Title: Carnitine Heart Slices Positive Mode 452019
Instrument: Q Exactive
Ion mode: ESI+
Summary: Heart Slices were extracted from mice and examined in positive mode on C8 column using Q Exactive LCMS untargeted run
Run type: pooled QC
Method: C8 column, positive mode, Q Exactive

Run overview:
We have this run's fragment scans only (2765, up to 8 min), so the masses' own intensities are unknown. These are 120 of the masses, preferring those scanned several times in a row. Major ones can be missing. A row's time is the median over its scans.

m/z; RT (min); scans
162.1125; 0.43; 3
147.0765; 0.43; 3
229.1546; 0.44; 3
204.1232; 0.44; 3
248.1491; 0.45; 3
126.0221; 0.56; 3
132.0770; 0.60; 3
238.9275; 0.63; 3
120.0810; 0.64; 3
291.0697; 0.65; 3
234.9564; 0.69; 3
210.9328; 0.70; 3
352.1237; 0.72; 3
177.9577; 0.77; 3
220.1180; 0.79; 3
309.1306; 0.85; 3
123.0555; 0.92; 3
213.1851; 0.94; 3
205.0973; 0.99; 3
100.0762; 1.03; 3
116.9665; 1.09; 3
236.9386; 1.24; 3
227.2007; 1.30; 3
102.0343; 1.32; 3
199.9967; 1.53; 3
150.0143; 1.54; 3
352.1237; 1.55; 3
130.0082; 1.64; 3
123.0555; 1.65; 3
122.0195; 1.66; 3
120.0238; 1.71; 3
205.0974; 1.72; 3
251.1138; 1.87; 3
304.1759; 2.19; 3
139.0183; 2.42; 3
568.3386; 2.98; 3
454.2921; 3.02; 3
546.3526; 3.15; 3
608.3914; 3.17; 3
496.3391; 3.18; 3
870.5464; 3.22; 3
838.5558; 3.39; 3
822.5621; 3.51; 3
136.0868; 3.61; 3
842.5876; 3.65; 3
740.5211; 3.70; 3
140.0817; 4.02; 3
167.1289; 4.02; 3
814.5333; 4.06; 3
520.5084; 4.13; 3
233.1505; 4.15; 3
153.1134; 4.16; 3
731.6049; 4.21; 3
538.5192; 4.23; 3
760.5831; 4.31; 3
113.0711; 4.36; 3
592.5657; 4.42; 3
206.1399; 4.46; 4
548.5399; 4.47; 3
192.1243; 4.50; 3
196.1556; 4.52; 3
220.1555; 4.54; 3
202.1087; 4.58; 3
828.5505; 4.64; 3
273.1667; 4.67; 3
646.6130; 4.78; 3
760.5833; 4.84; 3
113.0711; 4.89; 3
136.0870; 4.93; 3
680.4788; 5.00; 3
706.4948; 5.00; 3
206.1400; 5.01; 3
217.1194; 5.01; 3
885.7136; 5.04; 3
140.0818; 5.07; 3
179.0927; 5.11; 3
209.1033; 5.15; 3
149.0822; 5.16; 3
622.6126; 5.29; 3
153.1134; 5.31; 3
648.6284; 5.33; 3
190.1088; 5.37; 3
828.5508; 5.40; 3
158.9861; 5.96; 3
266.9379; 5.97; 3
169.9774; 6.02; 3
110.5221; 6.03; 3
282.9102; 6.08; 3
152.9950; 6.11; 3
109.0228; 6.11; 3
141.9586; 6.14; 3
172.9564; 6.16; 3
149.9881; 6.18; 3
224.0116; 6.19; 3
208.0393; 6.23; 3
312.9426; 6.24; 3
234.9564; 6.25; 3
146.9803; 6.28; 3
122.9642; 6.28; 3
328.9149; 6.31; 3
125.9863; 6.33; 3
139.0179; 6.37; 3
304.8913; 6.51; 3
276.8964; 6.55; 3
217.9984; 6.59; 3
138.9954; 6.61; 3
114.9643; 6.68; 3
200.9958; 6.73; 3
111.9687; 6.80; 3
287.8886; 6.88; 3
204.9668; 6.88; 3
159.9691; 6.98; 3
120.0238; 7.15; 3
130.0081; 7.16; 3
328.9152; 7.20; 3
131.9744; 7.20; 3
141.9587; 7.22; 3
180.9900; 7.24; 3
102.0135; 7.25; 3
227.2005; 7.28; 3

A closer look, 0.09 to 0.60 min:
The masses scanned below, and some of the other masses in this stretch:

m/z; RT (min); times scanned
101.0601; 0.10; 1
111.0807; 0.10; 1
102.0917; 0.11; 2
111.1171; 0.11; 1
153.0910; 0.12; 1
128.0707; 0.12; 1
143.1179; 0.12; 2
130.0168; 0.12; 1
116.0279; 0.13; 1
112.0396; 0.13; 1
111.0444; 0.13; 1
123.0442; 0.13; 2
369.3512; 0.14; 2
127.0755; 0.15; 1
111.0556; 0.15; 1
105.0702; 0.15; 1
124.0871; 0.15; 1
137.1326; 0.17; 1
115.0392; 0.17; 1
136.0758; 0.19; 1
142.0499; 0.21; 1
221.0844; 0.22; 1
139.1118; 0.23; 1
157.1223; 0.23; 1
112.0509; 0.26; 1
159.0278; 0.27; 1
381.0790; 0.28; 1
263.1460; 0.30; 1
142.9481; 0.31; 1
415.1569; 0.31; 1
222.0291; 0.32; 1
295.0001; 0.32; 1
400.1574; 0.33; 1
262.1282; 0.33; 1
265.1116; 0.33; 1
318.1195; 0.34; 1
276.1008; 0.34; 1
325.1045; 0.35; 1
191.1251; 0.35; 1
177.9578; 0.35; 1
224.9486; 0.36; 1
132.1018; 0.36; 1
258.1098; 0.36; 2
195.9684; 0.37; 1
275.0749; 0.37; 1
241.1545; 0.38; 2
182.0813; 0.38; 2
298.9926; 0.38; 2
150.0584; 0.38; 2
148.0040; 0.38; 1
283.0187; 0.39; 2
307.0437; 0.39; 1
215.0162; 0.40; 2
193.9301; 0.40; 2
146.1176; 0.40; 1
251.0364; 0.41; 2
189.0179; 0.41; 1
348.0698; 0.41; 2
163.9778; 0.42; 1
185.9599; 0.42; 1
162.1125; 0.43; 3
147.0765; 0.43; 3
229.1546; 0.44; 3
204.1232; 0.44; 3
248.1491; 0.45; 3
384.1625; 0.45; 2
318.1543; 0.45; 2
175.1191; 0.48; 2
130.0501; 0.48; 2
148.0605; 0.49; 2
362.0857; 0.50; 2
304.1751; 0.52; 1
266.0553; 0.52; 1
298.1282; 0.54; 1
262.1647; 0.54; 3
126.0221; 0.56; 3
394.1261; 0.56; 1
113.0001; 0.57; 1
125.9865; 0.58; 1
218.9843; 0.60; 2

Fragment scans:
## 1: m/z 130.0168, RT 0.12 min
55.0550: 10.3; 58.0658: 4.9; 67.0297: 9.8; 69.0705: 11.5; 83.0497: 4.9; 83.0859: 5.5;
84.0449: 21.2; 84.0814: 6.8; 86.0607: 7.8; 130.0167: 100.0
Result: Fragments with one fitting formula: 83.0497 C5H7O+, 67.0297 C3H3N2+, 55.0550 C4H7+. No formula scored well. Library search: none.

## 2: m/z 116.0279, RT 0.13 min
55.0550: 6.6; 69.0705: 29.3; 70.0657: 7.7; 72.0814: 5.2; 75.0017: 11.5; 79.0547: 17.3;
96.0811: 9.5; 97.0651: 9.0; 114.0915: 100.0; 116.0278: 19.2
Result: Fragments with one fitting formula: 55.0550 C4H7+. No formula scored well. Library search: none.

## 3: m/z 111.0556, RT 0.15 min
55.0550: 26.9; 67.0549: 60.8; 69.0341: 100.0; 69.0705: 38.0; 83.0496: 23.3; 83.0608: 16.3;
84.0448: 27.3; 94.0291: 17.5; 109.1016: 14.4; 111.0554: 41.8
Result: C5H7N2O+; most likely C5H6N2O as [M+H]+. No structure assigned.
Peak assignments: 111.0554 precursor; 94.0291 C5H4NO+ (loss of NH3); 84.0448 C4H6NO+ (loss of HCN); 83.0608 C4H7N2+ (loss of CO); 69.0341 C4H5O+ (loss of CH2N2); 55.0550 C4H7+ (loss of CN2O)

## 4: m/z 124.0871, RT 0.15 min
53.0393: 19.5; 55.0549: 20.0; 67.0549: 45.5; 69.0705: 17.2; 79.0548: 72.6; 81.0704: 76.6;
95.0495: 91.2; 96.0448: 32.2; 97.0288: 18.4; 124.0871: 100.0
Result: C6H10N3+; most likely C6H9N3 as [M+H]+. No structure assigned.

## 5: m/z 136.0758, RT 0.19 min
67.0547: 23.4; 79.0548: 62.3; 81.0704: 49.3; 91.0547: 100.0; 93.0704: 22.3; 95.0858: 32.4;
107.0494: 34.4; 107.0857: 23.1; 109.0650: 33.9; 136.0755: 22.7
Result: The ion is C8H10NO+. This scan alone may not settle the call.
Peak assignments: 136.0755 precursor; 109.0650 C7H9O+ (loss of HCN); 107.0494 C7H7O+ (loss of CH3N); 93.0704 C7H9+ (loss of HNCO); 91.0547 C7H7+ (loss of CH3NO); 81.0704 C6H9+ (loss of C2HNO); 79.0548 C6H7+ (loss of C2H3NO); 67.0547 C5H7+ (loss of C3H3NO)

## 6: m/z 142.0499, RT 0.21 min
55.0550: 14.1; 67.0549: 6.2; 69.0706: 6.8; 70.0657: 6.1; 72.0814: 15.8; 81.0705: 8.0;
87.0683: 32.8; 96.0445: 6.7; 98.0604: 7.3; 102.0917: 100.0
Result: Best ion formula, uncertain: C6H8NO3+. This spectrum alone may not be enough to confirm it. Some main peaks are unassigned, so the spectrum may be mixed.

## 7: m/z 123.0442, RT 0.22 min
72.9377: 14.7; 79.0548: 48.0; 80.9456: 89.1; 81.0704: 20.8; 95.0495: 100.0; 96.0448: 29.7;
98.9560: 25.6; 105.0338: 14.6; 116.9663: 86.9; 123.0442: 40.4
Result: C7H7O2+; most likely C7H6O2 as [M+H]+. No structure assigned.

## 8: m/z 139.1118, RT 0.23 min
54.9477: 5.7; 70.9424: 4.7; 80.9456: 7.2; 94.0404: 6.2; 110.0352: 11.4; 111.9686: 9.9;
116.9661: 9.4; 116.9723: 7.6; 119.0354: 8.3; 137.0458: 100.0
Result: Likely inorganic or metal-containing ion. This scan alone may not settle the call.

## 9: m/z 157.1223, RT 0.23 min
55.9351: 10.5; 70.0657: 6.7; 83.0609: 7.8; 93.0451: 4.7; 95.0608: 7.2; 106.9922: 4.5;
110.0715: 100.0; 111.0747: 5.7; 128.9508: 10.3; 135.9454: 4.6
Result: Best ion formula, uncertain: C9H17O2+. This scan alone may not settle the call.

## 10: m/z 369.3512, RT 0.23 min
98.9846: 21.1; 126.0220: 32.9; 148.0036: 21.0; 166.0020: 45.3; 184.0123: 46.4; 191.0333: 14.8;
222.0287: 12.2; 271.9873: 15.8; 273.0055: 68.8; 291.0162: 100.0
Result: The ion is C27H45+. This scan alone may not settle the call. Some main peaks are unassigned, so the spectrum may be mixed.

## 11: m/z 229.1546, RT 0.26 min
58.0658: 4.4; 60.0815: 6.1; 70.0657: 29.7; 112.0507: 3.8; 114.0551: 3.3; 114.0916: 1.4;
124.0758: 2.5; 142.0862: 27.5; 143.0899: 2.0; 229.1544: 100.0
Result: Tentatively Tmap, CC(C(=O)N1CCCC1C(=O)[O-])[N+](C)(C)C (C11H21N2O3, [M]+).
Chance of each structure for C11H20N2O3 [M]+: Tmap, CC(C(=O)N1CCCC1C(=O)[O-])[N+](C)(C)C (70%); something else (30%)
Peak assignments: 229.1544 precursor; 142.0862 C7H12NO2+ (loss of C4H9NO); 124.0758 C7H10NO+ (loss of C4H11NO2); 114.0916 C6H12NO+ (loss of C5H9NO2); 114.0551 C5H8NO2+ (loss of C6H13NO); 70.0657 C4H8N+ (loss of C7H13NO3); 60.0815 C3H10N+ (loss of C8H11NO3); 58.0658 C3H8N+ (loss of C8H13NO3)

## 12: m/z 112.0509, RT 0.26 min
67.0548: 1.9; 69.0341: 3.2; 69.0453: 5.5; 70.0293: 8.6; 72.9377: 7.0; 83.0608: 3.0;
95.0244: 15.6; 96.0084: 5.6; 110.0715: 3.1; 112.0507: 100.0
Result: Best ion formula, uncertain: C4H6N3O+.
Chance of each structure for C4H5N3O [M+H]+: Cytosine, N=c1ccnc(O)[nH]1 (14%); Isocytosine, Nc1nc(=O)cc[nH]1 (10%); something else (76%)
Peak assignments: 112.0507 precursor; 95.0244 C4H3N2O+ (loss of NH3); 70.0293 C3H4NO+ (loss of CH2N2); 69.0453 C3H5N2+ (loss of HNCO)

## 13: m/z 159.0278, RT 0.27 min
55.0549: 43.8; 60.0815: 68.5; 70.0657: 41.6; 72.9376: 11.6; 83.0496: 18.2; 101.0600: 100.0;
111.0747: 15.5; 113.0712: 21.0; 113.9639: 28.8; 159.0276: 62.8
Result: Fragments with one fitting formula: 83.0496 C5H7O+, 55.0549 C4H7+. No formula scored well. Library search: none.

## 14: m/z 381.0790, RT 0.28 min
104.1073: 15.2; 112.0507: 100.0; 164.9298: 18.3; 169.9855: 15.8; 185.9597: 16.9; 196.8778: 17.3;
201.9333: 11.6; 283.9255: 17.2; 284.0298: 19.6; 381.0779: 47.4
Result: Likely inorganic or metal-containing ion. This scan alone may not settle the call.

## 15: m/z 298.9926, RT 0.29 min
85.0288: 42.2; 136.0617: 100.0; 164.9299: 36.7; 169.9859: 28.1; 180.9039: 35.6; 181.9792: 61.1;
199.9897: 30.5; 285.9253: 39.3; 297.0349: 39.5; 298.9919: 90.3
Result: Fragments with one fitting formula: 85.0288 C4H5O2+. No formula scored well. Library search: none.

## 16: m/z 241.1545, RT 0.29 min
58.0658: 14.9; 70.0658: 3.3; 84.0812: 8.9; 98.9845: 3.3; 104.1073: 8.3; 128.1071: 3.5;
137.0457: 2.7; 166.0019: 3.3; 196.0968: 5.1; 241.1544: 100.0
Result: Best ion formula, uncertain: C12H21N2O3+. This scan alone may not settle the call.
Peak assignments: 241.1544 precursor; 196.0968 C10H14NO3+ (loss of C2H7N); 128.1071 C7H14NO+ (loss of C5H7NO2); 104.1073 C5H14NO+ (loss of C7H7NO2); 84.0812 C5H10N+ (loss of C7H11NO3); 70.0658 C4H8N+ (loss of C8H13NO3); 58.0658 C3H8N+ (loss of C9H13NO3)

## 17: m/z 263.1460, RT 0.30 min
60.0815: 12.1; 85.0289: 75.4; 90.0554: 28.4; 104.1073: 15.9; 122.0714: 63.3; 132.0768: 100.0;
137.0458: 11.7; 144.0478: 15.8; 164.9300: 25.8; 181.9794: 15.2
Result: Tentatively Creatine, CN(CC(=O)O)C(=N)N (C4H9N3O2, [2M+H]+). Another ion of the same compound would help confirm this.
Peak assignments: 137.0458 C5H5N4O+; 132.0768 C4H10N3O2+ (loss of C4H9N3O2); 122.0714 C6H8N3+; 104.1073 C5H14NO+ (loss of C3H5N5O3); 90.0554 C3H8NO2+ (loss of C5H11N5O2); 85.0289 C4H5O2+ (loss of C4H14N6O2); 60.0815 C3H10N+

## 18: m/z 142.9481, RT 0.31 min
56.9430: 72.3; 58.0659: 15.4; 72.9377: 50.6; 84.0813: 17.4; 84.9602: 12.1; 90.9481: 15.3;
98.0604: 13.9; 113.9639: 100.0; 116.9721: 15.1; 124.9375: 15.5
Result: Likely iron adduct ion: FeC3H5NS+.

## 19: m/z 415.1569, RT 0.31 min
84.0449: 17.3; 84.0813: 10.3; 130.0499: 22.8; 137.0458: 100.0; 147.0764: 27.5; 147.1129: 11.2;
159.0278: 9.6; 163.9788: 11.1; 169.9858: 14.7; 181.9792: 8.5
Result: Fragments with one fitting formula: 147.1129 C6H15N2O2+, 147.0764 C5H11N2O3+, 130.0499 C5H8NO3+, 84.0813 C5H10N+, 84.0449 C4H6NO+. Commonly read as 84.0449 (glutamate or glutamine fragment), though other structures fit. Candidate ion formulas, none certain: C15H23N6O8+ 0.14. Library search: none.

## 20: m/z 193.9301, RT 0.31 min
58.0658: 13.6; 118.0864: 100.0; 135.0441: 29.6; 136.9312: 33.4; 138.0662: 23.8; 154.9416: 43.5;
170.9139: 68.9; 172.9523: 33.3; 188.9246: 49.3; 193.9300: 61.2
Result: Likely iron adduct ion: FeC3H5NO3Cl+.

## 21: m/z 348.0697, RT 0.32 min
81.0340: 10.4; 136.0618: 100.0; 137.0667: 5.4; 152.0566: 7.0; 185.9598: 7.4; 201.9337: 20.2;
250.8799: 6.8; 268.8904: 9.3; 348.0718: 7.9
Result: [M+H]+ of C10H14N5O7P; probably 3'-AMP, Nc1ncnc2c1ncn2C1OC(CO)C(OP(=O)(O)O)C1O or a near isomer. Likely class: Purine nucleotides.
Peak assignments: 348.0718 precursor; 81.0340 C5H5O+

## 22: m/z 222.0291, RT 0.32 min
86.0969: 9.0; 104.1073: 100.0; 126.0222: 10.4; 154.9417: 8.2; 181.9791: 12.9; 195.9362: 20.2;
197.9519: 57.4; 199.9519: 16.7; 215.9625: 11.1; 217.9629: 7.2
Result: [M+K]+ of C5H14NO4P, probably Phosphocholine, C[N+](C)(C)CCOP(=O)([O-])O. Some main peaks are unassigned, so the spectrum may be mixed.

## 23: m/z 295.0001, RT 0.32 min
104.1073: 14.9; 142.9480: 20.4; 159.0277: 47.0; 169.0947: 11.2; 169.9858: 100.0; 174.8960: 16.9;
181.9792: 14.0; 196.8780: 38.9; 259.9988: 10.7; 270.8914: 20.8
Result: No formula scored well. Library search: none.

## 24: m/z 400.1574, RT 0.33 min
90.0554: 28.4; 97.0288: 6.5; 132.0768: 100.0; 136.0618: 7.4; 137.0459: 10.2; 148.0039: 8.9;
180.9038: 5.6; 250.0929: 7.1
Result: Fragments with one fitting formula: 97.0288 C5H5O2+, 90.0554 C3H8NO2+. No formula scored well. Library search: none.

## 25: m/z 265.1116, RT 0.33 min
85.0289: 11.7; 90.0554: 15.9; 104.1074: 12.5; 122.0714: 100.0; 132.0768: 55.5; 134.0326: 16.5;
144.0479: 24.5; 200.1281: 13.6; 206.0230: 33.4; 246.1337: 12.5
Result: The ion is C12H17N4OS+.

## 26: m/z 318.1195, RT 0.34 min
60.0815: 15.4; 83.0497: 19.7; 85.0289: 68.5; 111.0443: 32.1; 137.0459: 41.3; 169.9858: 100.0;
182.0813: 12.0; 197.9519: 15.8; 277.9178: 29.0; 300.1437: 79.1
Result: Fragments with one fitting formula: 111.0443 C6H7O2+, 85.0289 C4H5O2+, 83.0497 C5H7O+, 60.0815 C3H10N+. Commonly read as 85.0289 (the acylcarnitine marker), though other structures fit. No formula scored well. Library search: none.

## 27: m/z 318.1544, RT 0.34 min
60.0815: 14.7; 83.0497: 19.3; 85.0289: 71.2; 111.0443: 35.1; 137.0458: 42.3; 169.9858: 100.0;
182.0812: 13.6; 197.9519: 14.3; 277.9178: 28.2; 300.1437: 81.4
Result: A weak lead: CAR 7:2;O3, C14H23NO7, [M+H]+.
Peak assignments: 300.1437 C14H22NO6+ (loss of H2O); 182.0812 C9H12NO3+ (loss of C5H12O4); 137.0458 C4H9O5+ (loss of C10H15NO2); 111.0443 C6H7O2+; 85.0289 C4H5O2+; 83.0497 C5H7O+; 60.0815 C3H10N+

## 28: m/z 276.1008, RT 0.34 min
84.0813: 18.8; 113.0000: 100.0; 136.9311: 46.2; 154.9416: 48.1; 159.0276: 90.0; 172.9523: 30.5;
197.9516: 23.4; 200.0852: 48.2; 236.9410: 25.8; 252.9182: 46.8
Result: Fragments with one fitting formula: 84.0813 C5H10N+. Commonly read as 84.0813 (lysine or pipecolate immonium), though other structures fit. No formula scored well. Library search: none.

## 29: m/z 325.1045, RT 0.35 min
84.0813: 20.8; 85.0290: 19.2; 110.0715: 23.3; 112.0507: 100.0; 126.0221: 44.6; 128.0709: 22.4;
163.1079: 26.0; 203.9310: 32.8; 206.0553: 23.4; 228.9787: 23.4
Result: Fragments with one fitting formula: 128.0709 C6H10NO2+, 112.0507 C4H6N3O+, 110.0715 C5H8N3+, 85.0290 C4H5O2+, 84.0813 C5H10N+. Commonly read as 110.0715 (histidine immonium), 84.0813 (lysine or pipecolate immonium), though other structures fit. No formula scored well. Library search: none.

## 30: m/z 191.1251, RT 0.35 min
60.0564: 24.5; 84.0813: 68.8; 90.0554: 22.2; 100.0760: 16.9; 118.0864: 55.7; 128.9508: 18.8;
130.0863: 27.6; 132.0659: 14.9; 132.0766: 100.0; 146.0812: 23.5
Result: Fragments with one fitting formula: 146.0812 C6H12NO3+, 132.0659 C5H10NO3+, 118.0864 C5H12NO2+. No formula scored well. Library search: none.

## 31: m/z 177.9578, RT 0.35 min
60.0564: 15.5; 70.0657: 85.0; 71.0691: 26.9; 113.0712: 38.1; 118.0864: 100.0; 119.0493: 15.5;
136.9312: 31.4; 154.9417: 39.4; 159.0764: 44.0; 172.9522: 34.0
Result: Likely inorganic or metal-containing ion. This scan alone may not settle the call.

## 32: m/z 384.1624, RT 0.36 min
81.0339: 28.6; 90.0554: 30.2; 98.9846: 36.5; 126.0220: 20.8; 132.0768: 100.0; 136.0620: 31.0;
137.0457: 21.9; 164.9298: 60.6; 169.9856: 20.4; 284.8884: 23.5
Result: Fragments with one fitting formula: 90.0554 C3H8NO2+, 81.0339 C5H5O+. No formula scored well. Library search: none.

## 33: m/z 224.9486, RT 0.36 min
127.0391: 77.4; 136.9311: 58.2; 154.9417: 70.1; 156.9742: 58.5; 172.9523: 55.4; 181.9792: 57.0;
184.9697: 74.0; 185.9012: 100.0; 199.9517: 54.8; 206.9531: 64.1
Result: Likely inorganic or metal-containing ion.

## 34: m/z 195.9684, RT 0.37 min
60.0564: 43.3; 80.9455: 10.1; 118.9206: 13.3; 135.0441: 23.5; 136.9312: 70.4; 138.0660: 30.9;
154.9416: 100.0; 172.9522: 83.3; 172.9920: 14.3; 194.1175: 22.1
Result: Likely metal adduct ion.

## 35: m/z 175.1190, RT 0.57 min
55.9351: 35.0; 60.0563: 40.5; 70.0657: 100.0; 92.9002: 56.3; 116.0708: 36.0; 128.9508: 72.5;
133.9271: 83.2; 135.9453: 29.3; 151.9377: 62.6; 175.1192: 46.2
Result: C6H15N4O2+; most likely C6H14N4O2 as [M+H]+. No structure assigned. Some main peaks are unassigned, so the spectrum may be mixed.

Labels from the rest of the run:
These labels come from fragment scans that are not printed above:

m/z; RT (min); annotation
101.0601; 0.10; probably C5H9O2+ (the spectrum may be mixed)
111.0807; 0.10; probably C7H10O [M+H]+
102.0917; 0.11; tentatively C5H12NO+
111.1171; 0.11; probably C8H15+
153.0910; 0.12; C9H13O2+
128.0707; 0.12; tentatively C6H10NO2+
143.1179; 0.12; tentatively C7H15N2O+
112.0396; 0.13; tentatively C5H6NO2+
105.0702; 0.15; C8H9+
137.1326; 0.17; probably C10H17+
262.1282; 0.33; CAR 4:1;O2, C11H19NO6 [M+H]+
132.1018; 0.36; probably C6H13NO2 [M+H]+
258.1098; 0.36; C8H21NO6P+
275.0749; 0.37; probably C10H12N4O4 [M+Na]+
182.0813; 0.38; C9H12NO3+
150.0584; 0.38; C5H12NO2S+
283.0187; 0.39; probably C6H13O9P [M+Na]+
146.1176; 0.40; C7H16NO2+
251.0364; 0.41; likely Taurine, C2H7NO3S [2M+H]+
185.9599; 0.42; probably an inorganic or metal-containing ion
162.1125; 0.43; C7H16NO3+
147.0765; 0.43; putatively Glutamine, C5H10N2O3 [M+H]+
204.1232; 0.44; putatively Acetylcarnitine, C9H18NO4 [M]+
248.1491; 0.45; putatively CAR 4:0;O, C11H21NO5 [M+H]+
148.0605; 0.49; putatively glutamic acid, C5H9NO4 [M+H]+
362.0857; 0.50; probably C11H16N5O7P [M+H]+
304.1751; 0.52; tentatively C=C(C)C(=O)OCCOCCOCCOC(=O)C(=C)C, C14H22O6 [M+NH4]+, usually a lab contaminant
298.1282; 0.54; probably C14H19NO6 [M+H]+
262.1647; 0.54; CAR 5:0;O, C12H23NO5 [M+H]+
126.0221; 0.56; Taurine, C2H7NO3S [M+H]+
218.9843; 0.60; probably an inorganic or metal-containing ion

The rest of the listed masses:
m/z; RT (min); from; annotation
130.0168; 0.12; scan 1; unlabelled
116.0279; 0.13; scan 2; unlabelled
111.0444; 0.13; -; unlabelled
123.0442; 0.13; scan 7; probably C7H6O2 [M+H]+
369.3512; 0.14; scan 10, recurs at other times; probably C27H45+ (the spectrum may be mixed) (perhaps background, or a peak's tail)
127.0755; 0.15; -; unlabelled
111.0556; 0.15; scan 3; probably C5H6N2O [M+H]+
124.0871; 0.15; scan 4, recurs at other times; probably C6H9N3 [M+H]+ (perhaps background, or a peak's tail)
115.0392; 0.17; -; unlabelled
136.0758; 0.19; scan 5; probably C8H10NO+
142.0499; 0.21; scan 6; tentatively C6H8NO3+ (the spectrum may be mixed)
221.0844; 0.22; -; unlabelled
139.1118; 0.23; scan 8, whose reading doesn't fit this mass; unlabelled
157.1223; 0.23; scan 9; tentatively C9H17O2+
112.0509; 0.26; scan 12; tentatively C4H6N3O+
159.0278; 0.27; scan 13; unlabelled
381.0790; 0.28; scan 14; probably an inorganic or metal-containing ion
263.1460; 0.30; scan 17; tentatively Creatine, C4H9N3O2 [2M+H]+
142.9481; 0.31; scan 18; probably an iron adduct ion
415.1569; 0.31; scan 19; unlabelled
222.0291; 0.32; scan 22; likely Phosphocholine, C5H14NO4P [M+K]+ (the spectrum may be mixed)
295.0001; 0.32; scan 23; unlabelled
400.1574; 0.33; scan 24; unlabelled
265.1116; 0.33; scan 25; probably C12H17N4OS+
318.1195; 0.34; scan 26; unlabelled
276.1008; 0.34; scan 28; unlabelled
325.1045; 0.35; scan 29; unlabelled
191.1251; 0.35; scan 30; unlabelled
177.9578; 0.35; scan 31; probably an inorganic or metal-containing ion
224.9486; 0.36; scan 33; probably an inorganic or metal-containing ion
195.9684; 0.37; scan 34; probably a metal adduct ion
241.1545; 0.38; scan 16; tentatively C12H21N2O3+
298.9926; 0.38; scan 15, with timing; probably [M+K]+ of the molecule that gives 283.0187 (C6H13O9P)
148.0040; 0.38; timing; probably [M+Na]+ of the molecule that gives 251.0364 (likely Taurine)
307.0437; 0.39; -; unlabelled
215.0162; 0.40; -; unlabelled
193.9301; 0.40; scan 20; probably an iron adduct ion
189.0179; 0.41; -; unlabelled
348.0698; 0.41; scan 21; likely 3'-AMP or an isomer, C10H14N5O7P [M+H]+
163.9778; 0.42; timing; probably [M+K]+ of the molecule that gives 251.0364 (likely Taurine)
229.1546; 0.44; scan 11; tentatively Tmap, C11H21N2O3 [M]+
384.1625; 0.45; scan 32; unlabelled
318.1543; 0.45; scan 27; tentatively CAR 7:2;O3, C14H23NO7 [M+H]+
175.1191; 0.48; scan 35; probably C6H14N4O2 [M+H]+ (the spectrum may be mixed)
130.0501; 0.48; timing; probably [M+H-NH3]+ of the molecule that gives 147.0765 (putatively Glutamine)
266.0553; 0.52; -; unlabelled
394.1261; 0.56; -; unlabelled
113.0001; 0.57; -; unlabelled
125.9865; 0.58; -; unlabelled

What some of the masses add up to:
- At 0.39 min, 2 masses probably come from one molecule, C6H13O9P: 283.0187 [M+Na]+ and 298.9926 [M+K]+.
- At 0.41 min, 3 masses probably come from one molecule, likely Taurine (C2H7NO3S): 251.0364 [2M+H]+, 148.0040 [M+Na]+ and 163.9778 [M+K]+.
- At 0.43 min, 2 masses probably come from one molecule, putatively Glutamine (C5H10N2O3): 147.0765 [M+H]+ and 130.0501 [M+H-NH3]+.